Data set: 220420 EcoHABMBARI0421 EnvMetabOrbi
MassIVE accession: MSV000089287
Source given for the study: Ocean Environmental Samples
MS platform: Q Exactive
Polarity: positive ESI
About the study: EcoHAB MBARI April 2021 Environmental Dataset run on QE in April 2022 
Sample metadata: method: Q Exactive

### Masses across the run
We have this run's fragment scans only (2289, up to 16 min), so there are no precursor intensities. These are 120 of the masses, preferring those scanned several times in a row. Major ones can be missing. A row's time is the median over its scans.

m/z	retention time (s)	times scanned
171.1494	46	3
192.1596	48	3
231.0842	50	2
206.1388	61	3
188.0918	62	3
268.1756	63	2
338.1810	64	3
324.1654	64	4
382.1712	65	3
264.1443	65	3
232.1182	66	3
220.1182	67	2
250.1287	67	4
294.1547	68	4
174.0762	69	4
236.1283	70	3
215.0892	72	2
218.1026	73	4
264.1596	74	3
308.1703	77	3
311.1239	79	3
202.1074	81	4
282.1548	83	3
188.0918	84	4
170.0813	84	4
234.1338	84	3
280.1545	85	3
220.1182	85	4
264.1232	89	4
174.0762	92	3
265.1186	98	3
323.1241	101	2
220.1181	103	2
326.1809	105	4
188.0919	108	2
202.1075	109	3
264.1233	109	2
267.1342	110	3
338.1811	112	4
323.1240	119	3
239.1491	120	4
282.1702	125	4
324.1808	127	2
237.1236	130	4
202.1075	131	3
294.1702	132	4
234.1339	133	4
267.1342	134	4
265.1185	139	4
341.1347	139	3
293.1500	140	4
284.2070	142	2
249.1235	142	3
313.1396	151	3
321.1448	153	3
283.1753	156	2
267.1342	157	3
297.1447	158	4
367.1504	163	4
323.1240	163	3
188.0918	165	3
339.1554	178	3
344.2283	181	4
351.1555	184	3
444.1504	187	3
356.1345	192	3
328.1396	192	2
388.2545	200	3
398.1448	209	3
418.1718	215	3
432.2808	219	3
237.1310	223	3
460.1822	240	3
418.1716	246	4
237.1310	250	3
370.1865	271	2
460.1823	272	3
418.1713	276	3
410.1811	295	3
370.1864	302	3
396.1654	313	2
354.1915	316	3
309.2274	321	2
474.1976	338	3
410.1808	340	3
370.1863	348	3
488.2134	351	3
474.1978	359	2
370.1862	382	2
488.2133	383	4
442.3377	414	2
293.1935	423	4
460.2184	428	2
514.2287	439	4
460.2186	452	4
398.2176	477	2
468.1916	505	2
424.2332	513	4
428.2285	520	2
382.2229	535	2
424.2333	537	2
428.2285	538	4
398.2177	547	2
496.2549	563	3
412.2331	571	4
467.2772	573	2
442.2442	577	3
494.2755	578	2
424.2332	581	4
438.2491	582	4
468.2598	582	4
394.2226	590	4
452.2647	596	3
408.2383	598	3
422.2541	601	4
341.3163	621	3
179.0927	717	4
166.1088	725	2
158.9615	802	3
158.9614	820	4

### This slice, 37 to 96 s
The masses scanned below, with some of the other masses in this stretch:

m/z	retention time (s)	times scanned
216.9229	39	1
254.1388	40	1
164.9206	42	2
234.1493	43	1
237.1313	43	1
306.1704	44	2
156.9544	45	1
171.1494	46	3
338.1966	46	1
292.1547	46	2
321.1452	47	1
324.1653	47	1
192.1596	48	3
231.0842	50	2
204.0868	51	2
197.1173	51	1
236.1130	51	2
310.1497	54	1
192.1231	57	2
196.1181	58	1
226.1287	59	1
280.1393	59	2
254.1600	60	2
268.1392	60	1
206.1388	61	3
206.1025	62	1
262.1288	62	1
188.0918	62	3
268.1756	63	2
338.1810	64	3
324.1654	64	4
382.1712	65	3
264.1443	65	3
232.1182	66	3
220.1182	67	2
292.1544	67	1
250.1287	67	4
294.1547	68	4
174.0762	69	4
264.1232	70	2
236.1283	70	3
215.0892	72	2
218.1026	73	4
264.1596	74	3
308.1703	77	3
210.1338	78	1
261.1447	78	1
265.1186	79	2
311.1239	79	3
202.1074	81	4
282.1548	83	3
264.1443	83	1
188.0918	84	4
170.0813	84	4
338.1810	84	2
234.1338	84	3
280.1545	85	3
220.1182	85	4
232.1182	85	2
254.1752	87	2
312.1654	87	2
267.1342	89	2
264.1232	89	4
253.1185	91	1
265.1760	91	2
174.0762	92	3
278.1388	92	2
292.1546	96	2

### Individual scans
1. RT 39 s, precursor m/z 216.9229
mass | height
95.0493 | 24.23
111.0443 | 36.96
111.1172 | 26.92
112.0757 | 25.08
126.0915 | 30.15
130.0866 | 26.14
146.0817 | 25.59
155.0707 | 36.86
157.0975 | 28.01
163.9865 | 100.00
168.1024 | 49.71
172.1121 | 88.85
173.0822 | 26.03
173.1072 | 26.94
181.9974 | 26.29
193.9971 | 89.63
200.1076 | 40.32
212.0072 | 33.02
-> Unassigned.

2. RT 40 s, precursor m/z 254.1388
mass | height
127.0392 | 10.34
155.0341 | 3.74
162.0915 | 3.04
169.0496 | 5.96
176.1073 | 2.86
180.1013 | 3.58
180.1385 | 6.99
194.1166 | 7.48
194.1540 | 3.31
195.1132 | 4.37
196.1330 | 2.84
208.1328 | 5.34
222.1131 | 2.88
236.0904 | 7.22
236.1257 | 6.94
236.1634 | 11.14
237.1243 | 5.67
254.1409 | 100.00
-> Tentative composition C13H20NO4+. Confidence 0.80.
Peak formulas, by exact mass: 127.0392 C6H7O3+; 155.0341 C7H7O4+ loss of C6H13N; 162.0915 C10H12NO+ loss of C3H8O3; 169.0496 C8H9O4+ loss of C5H11N; 176.1073 C11H14NO+ loss of C2H6O3; 180.1013 C10H14NO2+ loss of C3H6O2; 180.1385 C11H18NO+ loss of C2H2O3; 196.1330 C11H18NO2+ loss of C2H2O2; 208.1328 C12H18NO2+ loss of CH2O2; 222.1131 C12H16NO3+ loss of CH4O; 254.1409 C13H20NO4+ precursor

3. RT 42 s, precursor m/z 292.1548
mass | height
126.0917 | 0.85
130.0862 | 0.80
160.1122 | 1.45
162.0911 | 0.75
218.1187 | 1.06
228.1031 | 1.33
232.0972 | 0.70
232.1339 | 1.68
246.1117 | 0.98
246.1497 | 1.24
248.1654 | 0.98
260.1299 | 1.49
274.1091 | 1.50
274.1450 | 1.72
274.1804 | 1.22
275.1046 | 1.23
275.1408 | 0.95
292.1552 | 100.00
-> The ion is C16H22NO4+. Confidence 0.99.
Peak formulas, by exact mass: 126.0917 C7H12NO+; 130.0862 C6H12NO2+; 160.1122 C11H14N+; 162.0911 C10H12NO+; 218.1187 C13H16NO2+ loss of C3H6O2; 228.1031 C14H14NO2+; 232.0972 C13H14NO3+ loss of C3H8O; 232.1339 C14H18NO2+ loss of C2H4O2; 246.1497 C15H20NO2+ loss of CH2O2; 248.1654 C15H22NO2+ loss of CO2; 274.1450 C16H20NO3+ loss of H2O; 292.1552 C16H22NO4+ precursor

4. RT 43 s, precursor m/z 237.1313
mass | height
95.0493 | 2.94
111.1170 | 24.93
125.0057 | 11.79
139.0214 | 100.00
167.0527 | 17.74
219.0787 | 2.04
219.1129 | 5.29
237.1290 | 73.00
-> Small ions: 111.1170 C8H15+. Formula candidates: C14H21OS+, score 0.42.

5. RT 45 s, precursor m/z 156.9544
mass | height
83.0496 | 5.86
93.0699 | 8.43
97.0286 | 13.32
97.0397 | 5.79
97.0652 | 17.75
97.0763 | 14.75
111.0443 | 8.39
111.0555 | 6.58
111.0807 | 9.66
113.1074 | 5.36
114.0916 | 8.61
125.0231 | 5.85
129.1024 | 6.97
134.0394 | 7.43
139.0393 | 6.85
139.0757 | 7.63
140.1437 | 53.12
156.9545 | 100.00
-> Unassigned.

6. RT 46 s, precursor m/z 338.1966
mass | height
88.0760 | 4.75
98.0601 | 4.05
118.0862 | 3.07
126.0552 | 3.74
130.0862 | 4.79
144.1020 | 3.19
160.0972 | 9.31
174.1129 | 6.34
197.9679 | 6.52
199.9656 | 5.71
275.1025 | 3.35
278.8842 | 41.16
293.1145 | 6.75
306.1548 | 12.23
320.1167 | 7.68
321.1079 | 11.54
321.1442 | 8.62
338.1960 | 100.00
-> Tentative composition C18H28NO5+. This ion alone may not settle the call.

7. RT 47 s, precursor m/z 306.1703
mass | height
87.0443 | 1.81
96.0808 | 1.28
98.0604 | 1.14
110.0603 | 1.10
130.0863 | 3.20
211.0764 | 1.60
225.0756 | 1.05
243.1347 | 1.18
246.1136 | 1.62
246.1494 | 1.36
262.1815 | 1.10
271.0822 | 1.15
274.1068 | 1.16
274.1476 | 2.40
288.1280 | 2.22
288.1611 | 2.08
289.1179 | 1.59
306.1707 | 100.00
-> The ion is C17H24NO4+. Confidence 0.93.
Peak formulas, by exact mass: 87.0443 C4H7O2+; 96.0808 C6H10N+; 98.0604 C5H8NO+; 110.0603 C6H8NO+; 130.0863 C6H12NO2+; 211.0764 C14H11O2+; 246.1136 C14H16NO3+ loss of C3H8O; 246.1494 C15H20NO2+ loss of C2H4O2; 306.1707 C17H24NO4+ precursor

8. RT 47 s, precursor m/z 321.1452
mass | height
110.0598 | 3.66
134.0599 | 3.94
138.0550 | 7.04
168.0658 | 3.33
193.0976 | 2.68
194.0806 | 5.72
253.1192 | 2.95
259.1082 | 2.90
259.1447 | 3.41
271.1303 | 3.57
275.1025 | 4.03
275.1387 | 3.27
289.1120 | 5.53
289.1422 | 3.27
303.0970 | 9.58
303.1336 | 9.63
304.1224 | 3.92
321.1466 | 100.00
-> Tentative composition C16H21N2O5+. Confidence 0.79.
Peak formulas, by exact mass: 110.0598 C6H8NO+; 134.0599 C8H8NO+; 138.0550 C7H8NO2+; 168.0658 C8H10NO3+; 193.0976 C10H13N2O2+; 194.0806 C10H12NO3+; 253.1192 C12H17N2O4+ loss of C4H4O; 259.1082 C14H15N2O3+ loss of C2H6O2; 259.1447 C15H19N2O2+ loss of CH2O3; 275.1025 C14H15N2O4+ loss of C2H6O; 275.1387 C15H19N2O3+ loss of CH2O2; 303.1336 C16H19N2O4+ loss of H2O; 321.1466 C16H21N2O5+ precursor

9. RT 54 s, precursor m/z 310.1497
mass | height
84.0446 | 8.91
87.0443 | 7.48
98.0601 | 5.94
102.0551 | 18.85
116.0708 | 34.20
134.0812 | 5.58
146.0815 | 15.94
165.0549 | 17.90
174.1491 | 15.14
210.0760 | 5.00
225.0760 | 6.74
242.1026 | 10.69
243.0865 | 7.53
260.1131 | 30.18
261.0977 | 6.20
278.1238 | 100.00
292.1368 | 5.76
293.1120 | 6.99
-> The ion is C12H24NO8+. Confidence 1.00. Likely class: Organooxygen compounds.
Peak formulas, by exact mass: 84.0446 C4H6NO+; 87.0443 C4H7O2+; 98.0601 C5H8NO+; 102.0551 C4H8NO2+; 116.0708 C5H10NO2+; 134.0812 C5H12NO3+; 146.0815 C6H12NO3+; 165.0549 C9H9O3+; 174.1491 C9H20NO2+; 210.0760 C10H12NO4+; 225.0760 C11H13O5+; 242.1026 C11H16NO5+; 243.0865 C11H15O6+; 260.1131 C11H18NO6+; 261.0977 C11H17O7+; 278.1238 C11H20NO7+ loss of CH4O

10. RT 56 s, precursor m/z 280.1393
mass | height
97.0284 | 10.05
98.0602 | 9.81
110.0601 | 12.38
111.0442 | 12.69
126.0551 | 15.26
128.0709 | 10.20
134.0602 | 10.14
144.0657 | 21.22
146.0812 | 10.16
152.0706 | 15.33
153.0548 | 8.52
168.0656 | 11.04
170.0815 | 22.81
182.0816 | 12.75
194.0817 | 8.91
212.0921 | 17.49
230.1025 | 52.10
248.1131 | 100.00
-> C11H22NO7+; most likely C11H21NO7 as [M+H]+. No structure assigned. Confidence 0.97. Likely class: Organooxygen compounds.
Peak formulas, by exact mass: 97.0284 C5H5O2+; 98.0602 C5H8NO+; 110.0601 C6H8NO+; 111.0442 C6H7O2+; 126.0551 C6H8NO2+; 128.0709 C6H10NO2+; 134.0602 C8H8NO+; 144.0657 C6H10NO3+; 146.0812 C6H12NO3+; 152.0706 C8H10NO2+; 153.0548 C8H9O3+; 168.0656 C8H10NO3+; 170.0815 C8H12NO3+; 182.0816 C9H12NO3+; 194.0817 C10H12NO3+; 212.0921 C10H14NO4+; 230.1025 C10H16NO5+; 248.1131 C10H18NO6+ loss of CH4O

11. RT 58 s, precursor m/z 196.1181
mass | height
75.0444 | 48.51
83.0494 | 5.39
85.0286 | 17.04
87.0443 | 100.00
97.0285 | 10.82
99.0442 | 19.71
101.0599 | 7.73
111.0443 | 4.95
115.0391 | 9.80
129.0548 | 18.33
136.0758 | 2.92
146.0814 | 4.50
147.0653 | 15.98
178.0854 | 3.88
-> The ion is C7H18NO5+. Confidence 1.00. Likely class: Organooxygen compounds.
Peak formulas, by exact mass: 75.0444 C3H7O2+; 83.0494 C5H7O+; 85.0286 C4H5O2+; 87.0443 C4H7O2+; 97.0285 C5H5O2+; 99.0442 C5H7O2+; 101.0599 C5H9O2+; 111.0443 C6H7O2+; 115.0391 C5H7O3+; 129.0548 C6H9O3+; 147.0653 C6H11O4+

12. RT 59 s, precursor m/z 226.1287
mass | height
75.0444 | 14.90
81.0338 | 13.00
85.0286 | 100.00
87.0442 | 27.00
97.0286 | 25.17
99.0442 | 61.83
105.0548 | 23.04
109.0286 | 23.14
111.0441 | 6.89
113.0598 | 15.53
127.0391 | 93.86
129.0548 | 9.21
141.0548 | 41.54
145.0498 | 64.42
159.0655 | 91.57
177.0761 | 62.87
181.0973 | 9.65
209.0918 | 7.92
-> C8H20NO6+; most likely C8H16O6 as [M+NH4]+. No structure assigned. Confidence 1.00. Likely class: Organooxygen compounds.
Peak formulas, by exact mass: 75.0444 C3H7O2+; 81.0338 C5H5O+; 85.0286 C4H5O2+; 87.0442 C4H7O2+; 97.0286 C5H5O2+; 99.0442 C5H7O2+; 105.0548 C4H9O3+; 109.0286 C6H5O2+; 111.0441 C6H7O2+; 113.0598 C6H9O2+; 127.0391 C6H7O3+; 129.0548 C6H9O3+; 141.0548 C7H9O3+; 145.0498 C6H9O4+; 159.0655 C7H11O4+; 177.0761 C7H13O5+

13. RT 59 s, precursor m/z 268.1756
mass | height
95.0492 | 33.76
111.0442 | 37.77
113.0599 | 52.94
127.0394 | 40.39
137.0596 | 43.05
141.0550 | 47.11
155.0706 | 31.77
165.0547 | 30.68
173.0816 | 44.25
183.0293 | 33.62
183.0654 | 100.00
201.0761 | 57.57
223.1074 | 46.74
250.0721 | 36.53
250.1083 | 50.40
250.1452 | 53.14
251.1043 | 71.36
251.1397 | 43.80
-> Tentative composition C11H26NO6+. This spectrum alone may not be enough to confirm it.

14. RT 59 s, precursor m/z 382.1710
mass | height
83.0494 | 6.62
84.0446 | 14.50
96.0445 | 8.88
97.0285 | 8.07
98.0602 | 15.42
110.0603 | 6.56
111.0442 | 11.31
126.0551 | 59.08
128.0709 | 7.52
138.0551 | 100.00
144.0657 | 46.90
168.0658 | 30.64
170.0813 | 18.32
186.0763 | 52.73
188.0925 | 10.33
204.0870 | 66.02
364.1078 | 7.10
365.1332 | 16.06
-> C15H28NO10+; most likely C15H27NO10 as [M+H]+. No structure assigned. Confidence 0.97. Likely class: Organooxygen compounds.
Peak formulas, by exact mass: 83.0494 C5H7O+; 84.0446 C4H6NO+; 96.0445 C5H6NO+; 97.0285 C5H5O2+; 98.0602 C5H8NO+; 110.0603 C6H8NO+; 111.0442 C6H7O2+; 126.0551 C6H8NO2+; 128.0709 C6H10NO2+; 138.0551 C7H8NO2+; 144.0657 C6H10NO3+; 168.0658 C8H10NO3+; 170.0813 C8H12NO3+; 186.0763 C8H12NO4+; 188.0925 C8H14NO4+; 204.0870 C8H14NO5+

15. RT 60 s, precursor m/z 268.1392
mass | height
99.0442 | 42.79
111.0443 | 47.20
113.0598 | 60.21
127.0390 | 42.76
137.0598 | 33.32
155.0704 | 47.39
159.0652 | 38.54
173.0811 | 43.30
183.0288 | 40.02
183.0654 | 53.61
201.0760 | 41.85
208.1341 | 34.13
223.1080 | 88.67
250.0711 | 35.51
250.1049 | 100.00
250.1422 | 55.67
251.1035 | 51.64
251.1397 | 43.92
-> The ion is C10H22NO7+. This ion alone may not settle the call. Confidence 0.98.
Peak formulas, by exact mass: 99.0442 C5H7O2+; 111.0443 C6H7O2+; 113.0598 C6H9O2+; 127.0390 C6H7O3+; 137.0598 C8H9O2+; 155.0704 C8H11O3+; 159.0652 C7H11O4+; 173.0811 C8H13O4+; 183.0654 C9H11O4+; 201.0760 C9H13O5+

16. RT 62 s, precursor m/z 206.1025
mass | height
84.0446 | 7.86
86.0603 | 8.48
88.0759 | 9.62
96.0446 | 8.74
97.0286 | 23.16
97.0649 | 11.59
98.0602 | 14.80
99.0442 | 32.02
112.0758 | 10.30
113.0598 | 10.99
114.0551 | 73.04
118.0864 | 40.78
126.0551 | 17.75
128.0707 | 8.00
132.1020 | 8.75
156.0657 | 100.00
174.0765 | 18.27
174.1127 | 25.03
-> The ion is C8H16NO5+. Confidence 1.00.
Peak formulas, by exact mass: 84.0446 C4H6NO+; 86.0603 C4H8NO+; 88.0759 C4H10NO+; 96.0446 C5H6NO+; 97.0286 C5H5O2+; 97.0649 C6H9O+; 98.0602 C5H8NO+; 99.0442 C5H7O2+; 112.0758 C6H10NO+ loss of C2H6O4; 113.0598 C6H9O2+ loss of C2H7NO3; 114.0551 C5H8NO2+ loss of C3H8O3; 118.0864 C5H12NO2+ loss of C3H4O3; 126.0551 C6H8NO2+; 128.0707 C6H10NO2+ loss of C2H6O3; 132.1020 C6H14NO2+ loss of C2H2O3; 156.0657 C7H10NO3+; 174.0765 C7H12NO4+ loss of CH4O

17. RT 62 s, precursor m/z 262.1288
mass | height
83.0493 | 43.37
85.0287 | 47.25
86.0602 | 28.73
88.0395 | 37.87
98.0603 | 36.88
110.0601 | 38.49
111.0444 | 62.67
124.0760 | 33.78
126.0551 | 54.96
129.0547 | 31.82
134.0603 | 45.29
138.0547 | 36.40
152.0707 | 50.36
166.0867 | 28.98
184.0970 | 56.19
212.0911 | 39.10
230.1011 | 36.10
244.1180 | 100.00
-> Comes out with scan 10, and together they fit one molecule, C11H21NO7, as [M+H]+ there and [M+H-H2O]+ here. That would make the ion C11H20NO6+.
Peak formulas, by exact mass: 83.0493 C5H7O+; 85.0287 C4H5O2+; 86.0602 C4H8NO+; 88.0395 C3H6NO2+; 98.0603 C5H8NO+; 110.0601 C6H8NO+; 111.0444 C6H7O2+; 124.0760 C7H10NO+; 126.0551 C6H8NO2+; 129.0547 C6H9O3+; 134.0603 C8H8NO+; 138.0547 C7H8NO2+; 152.0707 C8H10NO2+; 166.0867 C9H12NO2+; 184.0970 C9H14NO3+ loss of C2H6O3; 212.0911 C10H14NO4+; 244.1180 C11H18NO5+ loss of H2O

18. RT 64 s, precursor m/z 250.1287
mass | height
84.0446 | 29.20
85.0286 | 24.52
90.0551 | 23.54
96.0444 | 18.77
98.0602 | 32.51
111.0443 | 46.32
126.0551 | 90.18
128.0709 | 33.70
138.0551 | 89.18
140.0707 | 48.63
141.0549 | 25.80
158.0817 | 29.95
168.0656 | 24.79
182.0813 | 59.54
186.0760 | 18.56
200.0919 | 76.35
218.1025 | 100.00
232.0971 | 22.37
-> C10H20NO6+; most likely C10H19NO6 as [M+H]+. No structure assigned. Confidence 0.92. Likely class: Organooxygen compounds.
Peak formulas, by exact mass: 84.0446 C4H6NO+; 85.0286 C4H5O2+; 90.0551 C3H8NO2+; 96.0444 C5H6NO+; 98.0602 C5H8NO+; 111.0443 C6H7O2+; 126.0551 C6H8NO2+; 128.0709 C6H10NO2+; 138.0551 C7H8NO2+; 140.0707 C7H10NO2+; 141.0549 C7H9O3+; 158.0817 C7H12NO3+ loss of C3H8O3; 168.0656 C8H10NO3+; 182.0813 C9H12NO3+; 186.0760 C8H12NO4+; 200.0919 C9H14NO4+; 218.1025 C9H16NO5+ loss of CH4O

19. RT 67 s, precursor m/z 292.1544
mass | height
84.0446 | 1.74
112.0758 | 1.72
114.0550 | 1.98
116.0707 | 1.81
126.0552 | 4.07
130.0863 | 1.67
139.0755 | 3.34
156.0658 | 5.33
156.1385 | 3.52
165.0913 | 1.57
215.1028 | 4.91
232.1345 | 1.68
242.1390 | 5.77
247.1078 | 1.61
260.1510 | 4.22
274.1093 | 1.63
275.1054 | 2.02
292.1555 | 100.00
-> The ion is C16H22NO4+. Confidence 0.99.
Peak formulas, by exact mass: 84.0446 C4H6NO+; 112.0758 C6H10NO+; 114.0550 C5H8NO2+; 116.0707 C5H10NO2+; 126.0552 C6H8NO2+; 130.0863 C6H12NO2+; 139.0755 C8H11O2+; 156.0658 C7H10NO3+; 156.1385 C9H18NO+; 165.0913 C10H13O2+; 242.1390 C12H20NO4+ loss of C4H2; 292.1555 C16H22NO4+ precursor

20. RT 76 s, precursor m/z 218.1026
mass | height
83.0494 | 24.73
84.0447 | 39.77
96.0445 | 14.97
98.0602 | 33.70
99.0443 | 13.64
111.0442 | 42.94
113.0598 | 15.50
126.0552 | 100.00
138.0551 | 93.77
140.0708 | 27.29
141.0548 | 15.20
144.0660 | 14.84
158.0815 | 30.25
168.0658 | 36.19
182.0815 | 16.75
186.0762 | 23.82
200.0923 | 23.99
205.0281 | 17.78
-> The ion is C9H16NO5+. Confidence 1.00.
Peak formulas, by exact mass: 83.0494 C5H7O+; 84.0447 C4H6NO+; 96.0445 C5H6NO+; 98.0602 C5H8NO+; 99.0443 C5H7O2+; 111.0442 C6H7O2+; 113.0598 C6H9O2+; 126.0552 C6H8NO2+ loss of C3H8O3; 138.0551 C7H8NO2+; 140.0708 C7H10NO2+ loss of C2H6O3; 141.0548 C7H9O3+ loss of C2H7NO2; 144.0660 C6H10NO3+ loss of C3H6O2; 158.0815 C7H12NO3+ loss of C2H4O2; 168.0658 C8H10NO3+; 182.0815 C9H12NO3+ loss of 2 H2O; 186.0762 C8H12NO4+ loss of CH4O; 200.0923 C9H14NO4+ loss of H2O

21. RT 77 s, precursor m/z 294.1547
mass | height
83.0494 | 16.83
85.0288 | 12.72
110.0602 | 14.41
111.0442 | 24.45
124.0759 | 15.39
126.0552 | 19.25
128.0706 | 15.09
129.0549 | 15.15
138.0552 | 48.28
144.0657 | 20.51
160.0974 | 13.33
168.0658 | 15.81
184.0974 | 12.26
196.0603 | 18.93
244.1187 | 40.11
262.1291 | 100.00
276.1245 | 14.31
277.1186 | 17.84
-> C12H24NO7+; most likely C12H23NO7 as [M+H]+. No structure assigned. Confidence 0.94. Likely class: Organooxygen compounds.
Peak formulas, by exact mass: 83.0494 C5H7O+; 85.0288 C4H5O2+; 110.0602 C6H8NO+; 111.0442 C6H7O2+; 124.0759 C7H10NO+; 126.0552 C6H8NO2+; 128.0706 C6H10NO2+; 129.0549 C6H9O3+; 138.0552 C7H8NO2+; 144.0657 C6H10NO3+; 160.0974 C7H14NO3+; 184.0974 C9H14NO3+; 196.0603 C9H10NO4+; 244.1187 C11H18NO5+; 262.1291 C11H20NO6+ loss of CH4O

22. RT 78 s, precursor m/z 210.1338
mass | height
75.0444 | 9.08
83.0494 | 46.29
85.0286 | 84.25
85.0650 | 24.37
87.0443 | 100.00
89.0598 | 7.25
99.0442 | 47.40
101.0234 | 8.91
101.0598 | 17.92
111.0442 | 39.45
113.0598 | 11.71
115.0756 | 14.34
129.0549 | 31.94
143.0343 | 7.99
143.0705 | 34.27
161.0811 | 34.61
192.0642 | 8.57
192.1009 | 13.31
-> C8H20NO5+; most likely C8H16O5 as [M+NH4]+. No structure assigned. Confidence 0.98. Likely class: Organooxygen compounds.
Peak formulas, by exact mass: 75.0444 C3H7O2+; 83.0494 C5H7O+; 85.0286 C4H5O2+; 85.0650 C5H9O+; 87.0443 C4H7O2+; 89.0598 C4H9O2+; 99.0442 C5H7O2+; 101.0234 C4H5O3+; 101.0598 C5H9O2+; 111.0442 C6H7O2+; 113.0598 C6H9O2+; 115.0756 C6H11O2+; 129.0549 C6H9O3+; 143.0705 C7H11O3+; 161.0811 C7H13O4+

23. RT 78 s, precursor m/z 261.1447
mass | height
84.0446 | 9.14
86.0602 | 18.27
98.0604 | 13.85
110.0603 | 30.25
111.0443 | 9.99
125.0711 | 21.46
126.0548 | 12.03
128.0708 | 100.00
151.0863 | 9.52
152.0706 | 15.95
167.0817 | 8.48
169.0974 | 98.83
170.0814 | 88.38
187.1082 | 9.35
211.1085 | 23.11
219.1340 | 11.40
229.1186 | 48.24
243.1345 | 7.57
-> C11H21N2O5+; most likely C11H20N2O5 as [M+H]+. No structure assigned. Confidence 0.98.
Peak formulas, by exact mass: 84.0446 C4H6NO+; 86.0602 C4H8NO+; 98.0604 C5H8NO+; 110.0603 C6H8NO+; 111.0443 C6H7O2+; 125.0711 C6H9N2O+; 126.0548 C6H8NO2+; 128.0708 C6H10NO2+; 151.0863 C8H11N2O+; 152.0706 C8H10NO2+; 167.0817 C8H11N2O2+; 169.0974 C8H13N2O2+ loss of C3H8O3; 170.0814 C8H12NO3+ loss of C3H9NO2; 187.1082 C8H15N2O3+ loss of C3H6O2; 211.1085 C10H15N2O3+; 219.1340 C9H19N2O4+ loss of C2H2O; 229.1186 C10H17N2O4+ loss of CH4O; 243.1345 C11H19N2O4+ loss of H2O

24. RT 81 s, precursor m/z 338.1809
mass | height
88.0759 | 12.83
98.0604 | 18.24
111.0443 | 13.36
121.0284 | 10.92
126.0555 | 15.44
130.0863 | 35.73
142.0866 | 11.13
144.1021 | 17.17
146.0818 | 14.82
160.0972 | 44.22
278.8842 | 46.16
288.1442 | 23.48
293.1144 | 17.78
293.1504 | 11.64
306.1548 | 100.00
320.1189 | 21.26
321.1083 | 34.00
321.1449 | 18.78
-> C14H28NO8+; most likely C14H27NO8 as [M+H]+. No structure assigned. Confidence 0.91. Likely class: Organooxygen compounds.
Peak formulas, by exact mass: 88.0759 C4H10NO+; 98.0604 C5H8NO+; 111.0443 C6H7O2+; 121.0284 C7H5O2+; 126.0555 C6H8NO2+; 130.0863 C6H12NO2+; 142.0866 C7H12NO2+; 144.1021 C7H14NO2+; 146.0818 C6H12NO3+; 160.0972 C7H14NO3+; 288.1442 C13H22NO6+; 306.1548 C13H24NO7+ loss of CH4O

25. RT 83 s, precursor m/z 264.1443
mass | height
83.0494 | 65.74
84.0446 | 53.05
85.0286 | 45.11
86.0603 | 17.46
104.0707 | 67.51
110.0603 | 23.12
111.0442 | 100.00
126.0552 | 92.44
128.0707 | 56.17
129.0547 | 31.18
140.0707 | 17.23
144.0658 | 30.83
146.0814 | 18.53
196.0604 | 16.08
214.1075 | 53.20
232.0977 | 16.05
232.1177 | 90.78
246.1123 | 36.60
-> C11H22NO6+; most likely C11H21NO6 as [M+H]+. No structure assigned. Confidence 0.98. Likely class: Organooxygen compounds.
Peak formulas, by exact mass: 83.0494 C5H7O+; 84.0446 C4H6NO+; 85.0286 C4H5O2+; 86.0603 C4H8NO+; 104.0707 C4H10NO2+; 110.0603 C6H8NO+; 111.0442 C6H7O2+; 126.0552 C6H8NO2+; 128.0707 C6H10NO2+; 129.0547 C6H9O3+; 140.0707 C7H10NO2+; 144.0658 C6H10NO3+; 146.0814 C6H12NO3+; 214.1075 C10H16NO4+; 232.1177 C10H18NO5+ loss of CH4O

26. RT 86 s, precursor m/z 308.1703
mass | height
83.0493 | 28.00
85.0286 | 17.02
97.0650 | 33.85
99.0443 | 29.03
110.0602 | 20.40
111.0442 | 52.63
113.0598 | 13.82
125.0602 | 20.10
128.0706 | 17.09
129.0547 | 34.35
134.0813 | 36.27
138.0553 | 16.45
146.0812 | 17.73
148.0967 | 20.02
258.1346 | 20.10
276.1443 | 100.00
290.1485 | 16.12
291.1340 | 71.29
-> Losses from the precursor: CH4O to 276.1443. Small ions: 148.0967 C6H14NO3+, 146.0812 C6H12NO3+, 134.0813 C5H12NO3+, 129.0547 C6H9O3+, 128.0706 C6H10NO2+, 125.0602 C7H9O2+, 113.0598 C6H9O2+, 99.0443 C5H7O2+, 97.0650 C6H9O+, 85.0286 C4H5O2+, 83.0493 C5H7O+.

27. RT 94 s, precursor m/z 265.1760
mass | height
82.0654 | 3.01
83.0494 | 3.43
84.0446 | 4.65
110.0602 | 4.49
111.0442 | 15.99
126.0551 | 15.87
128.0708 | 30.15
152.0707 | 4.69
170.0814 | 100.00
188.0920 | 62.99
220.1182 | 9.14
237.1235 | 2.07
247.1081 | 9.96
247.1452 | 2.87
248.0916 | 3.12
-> C11H25N2O5+; most likely C11H21NO5 as [M+NH4]+. No structure assigned. Confidence 0.83.
Peak formulas, by exact mass: 84.0446 C4H6NO+; 110.0602 C6H8NO+; 111.0442 C6H7O2+; 126.0551 C6H8NO2+; 128.0708 C6H10NO2+; 152.0707 C8H10NO2+; 170.0814 C8H12NO3+; 188.0920 C8H14NO4+; 220.1182 C9H18NO5+ loss of C2H7N

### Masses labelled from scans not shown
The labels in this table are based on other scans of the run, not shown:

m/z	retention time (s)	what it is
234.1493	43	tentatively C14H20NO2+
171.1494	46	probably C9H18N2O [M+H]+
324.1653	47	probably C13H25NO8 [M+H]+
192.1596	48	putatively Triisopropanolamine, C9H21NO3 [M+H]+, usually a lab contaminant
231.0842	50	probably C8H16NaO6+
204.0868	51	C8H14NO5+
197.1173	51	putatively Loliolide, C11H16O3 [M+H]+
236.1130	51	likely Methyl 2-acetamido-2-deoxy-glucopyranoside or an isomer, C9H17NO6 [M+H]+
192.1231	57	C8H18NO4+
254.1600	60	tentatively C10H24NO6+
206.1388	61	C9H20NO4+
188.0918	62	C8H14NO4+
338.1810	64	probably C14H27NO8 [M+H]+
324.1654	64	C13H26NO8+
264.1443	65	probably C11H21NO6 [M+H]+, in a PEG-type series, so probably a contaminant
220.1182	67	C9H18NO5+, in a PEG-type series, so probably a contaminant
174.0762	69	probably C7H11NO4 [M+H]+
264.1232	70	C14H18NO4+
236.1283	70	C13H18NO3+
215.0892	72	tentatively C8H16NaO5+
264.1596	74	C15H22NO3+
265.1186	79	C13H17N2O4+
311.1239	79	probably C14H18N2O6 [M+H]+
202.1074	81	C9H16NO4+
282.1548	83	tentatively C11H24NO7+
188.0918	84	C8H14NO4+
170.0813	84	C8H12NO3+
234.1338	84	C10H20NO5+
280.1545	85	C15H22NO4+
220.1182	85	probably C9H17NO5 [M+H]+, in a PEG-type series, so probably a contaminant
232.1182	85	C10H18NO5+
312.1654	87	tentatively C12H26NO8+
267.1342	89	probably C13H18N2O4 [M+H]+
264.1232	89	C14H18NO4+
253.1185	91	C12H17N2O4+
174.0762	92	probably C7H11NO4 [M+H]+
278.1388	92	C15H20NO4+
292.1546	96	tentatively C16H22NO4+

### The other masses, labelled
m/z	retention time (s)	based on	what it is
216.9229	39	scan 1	no label
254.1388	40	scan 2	tentatively C13H20NO4+
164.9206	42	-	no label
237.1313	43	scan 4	no label
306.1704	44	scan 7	C17H24NO4+
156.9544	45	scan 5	no label
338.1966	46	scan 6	tentatively C18H28NO5+
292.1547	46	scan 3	C16H22NO4+
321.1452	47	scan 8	tentatively C16H21N2O5+
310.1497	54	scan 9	C12H24NO8+
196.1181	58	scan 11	C7H18NO5+
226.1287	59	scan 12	probably C8H16O6 [M+NH4]+
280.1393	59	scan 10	probably C11H21NO7 [M+H]+
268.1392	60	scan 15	probably C10H22NO7+
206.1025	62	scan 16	C8H16NO5+
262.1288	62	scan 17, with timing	probably [M+H-H2O]+ of the molecule that gives 280.1393 (C11H21NO7)
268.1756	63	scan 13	tentatively C11H26NO6+
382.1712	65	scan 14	probably C15H27NO10 [M+H]+
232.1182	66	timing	probably [M+H-H2O]+ of the molecule that gives 250.1287 (C10H19NO6)
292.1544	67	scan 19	C16H22NO4+
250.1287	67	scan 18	probably C10H19NO6 [M+H]+
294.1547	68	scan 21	probably C12H23NO7 [M+H]+
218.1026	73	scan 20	C9H16NO5+
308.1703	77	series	probably a PEG-type polymer or detergent, in a series 44.026 Da apart in neutral mass
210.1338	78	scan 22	probably C8H16O5 [M+NH4]+
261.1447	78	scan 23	probably C11H20N2O5 [M+H]+
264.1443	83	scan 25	probably C11H21NO6 [M+H]+, in a PEG-type series, so probably a contaminant
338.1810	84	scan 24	probably C14H27NO8 [M+H]+
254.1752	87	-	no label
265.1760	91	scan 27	probably C11H21NO5 [M+NH4]+

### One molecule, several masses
- At 59 s, 2 masses probably come from one molecule, C11H21NO7: 280.1393 [M+H]+ and 262.1288 [M+H-H2O]+.
- At 67 s, 2 masses probably come from one molecule, C10H19NO6: 250.1287 [M+H]+ and 232.1182 [M+H-H2O]+.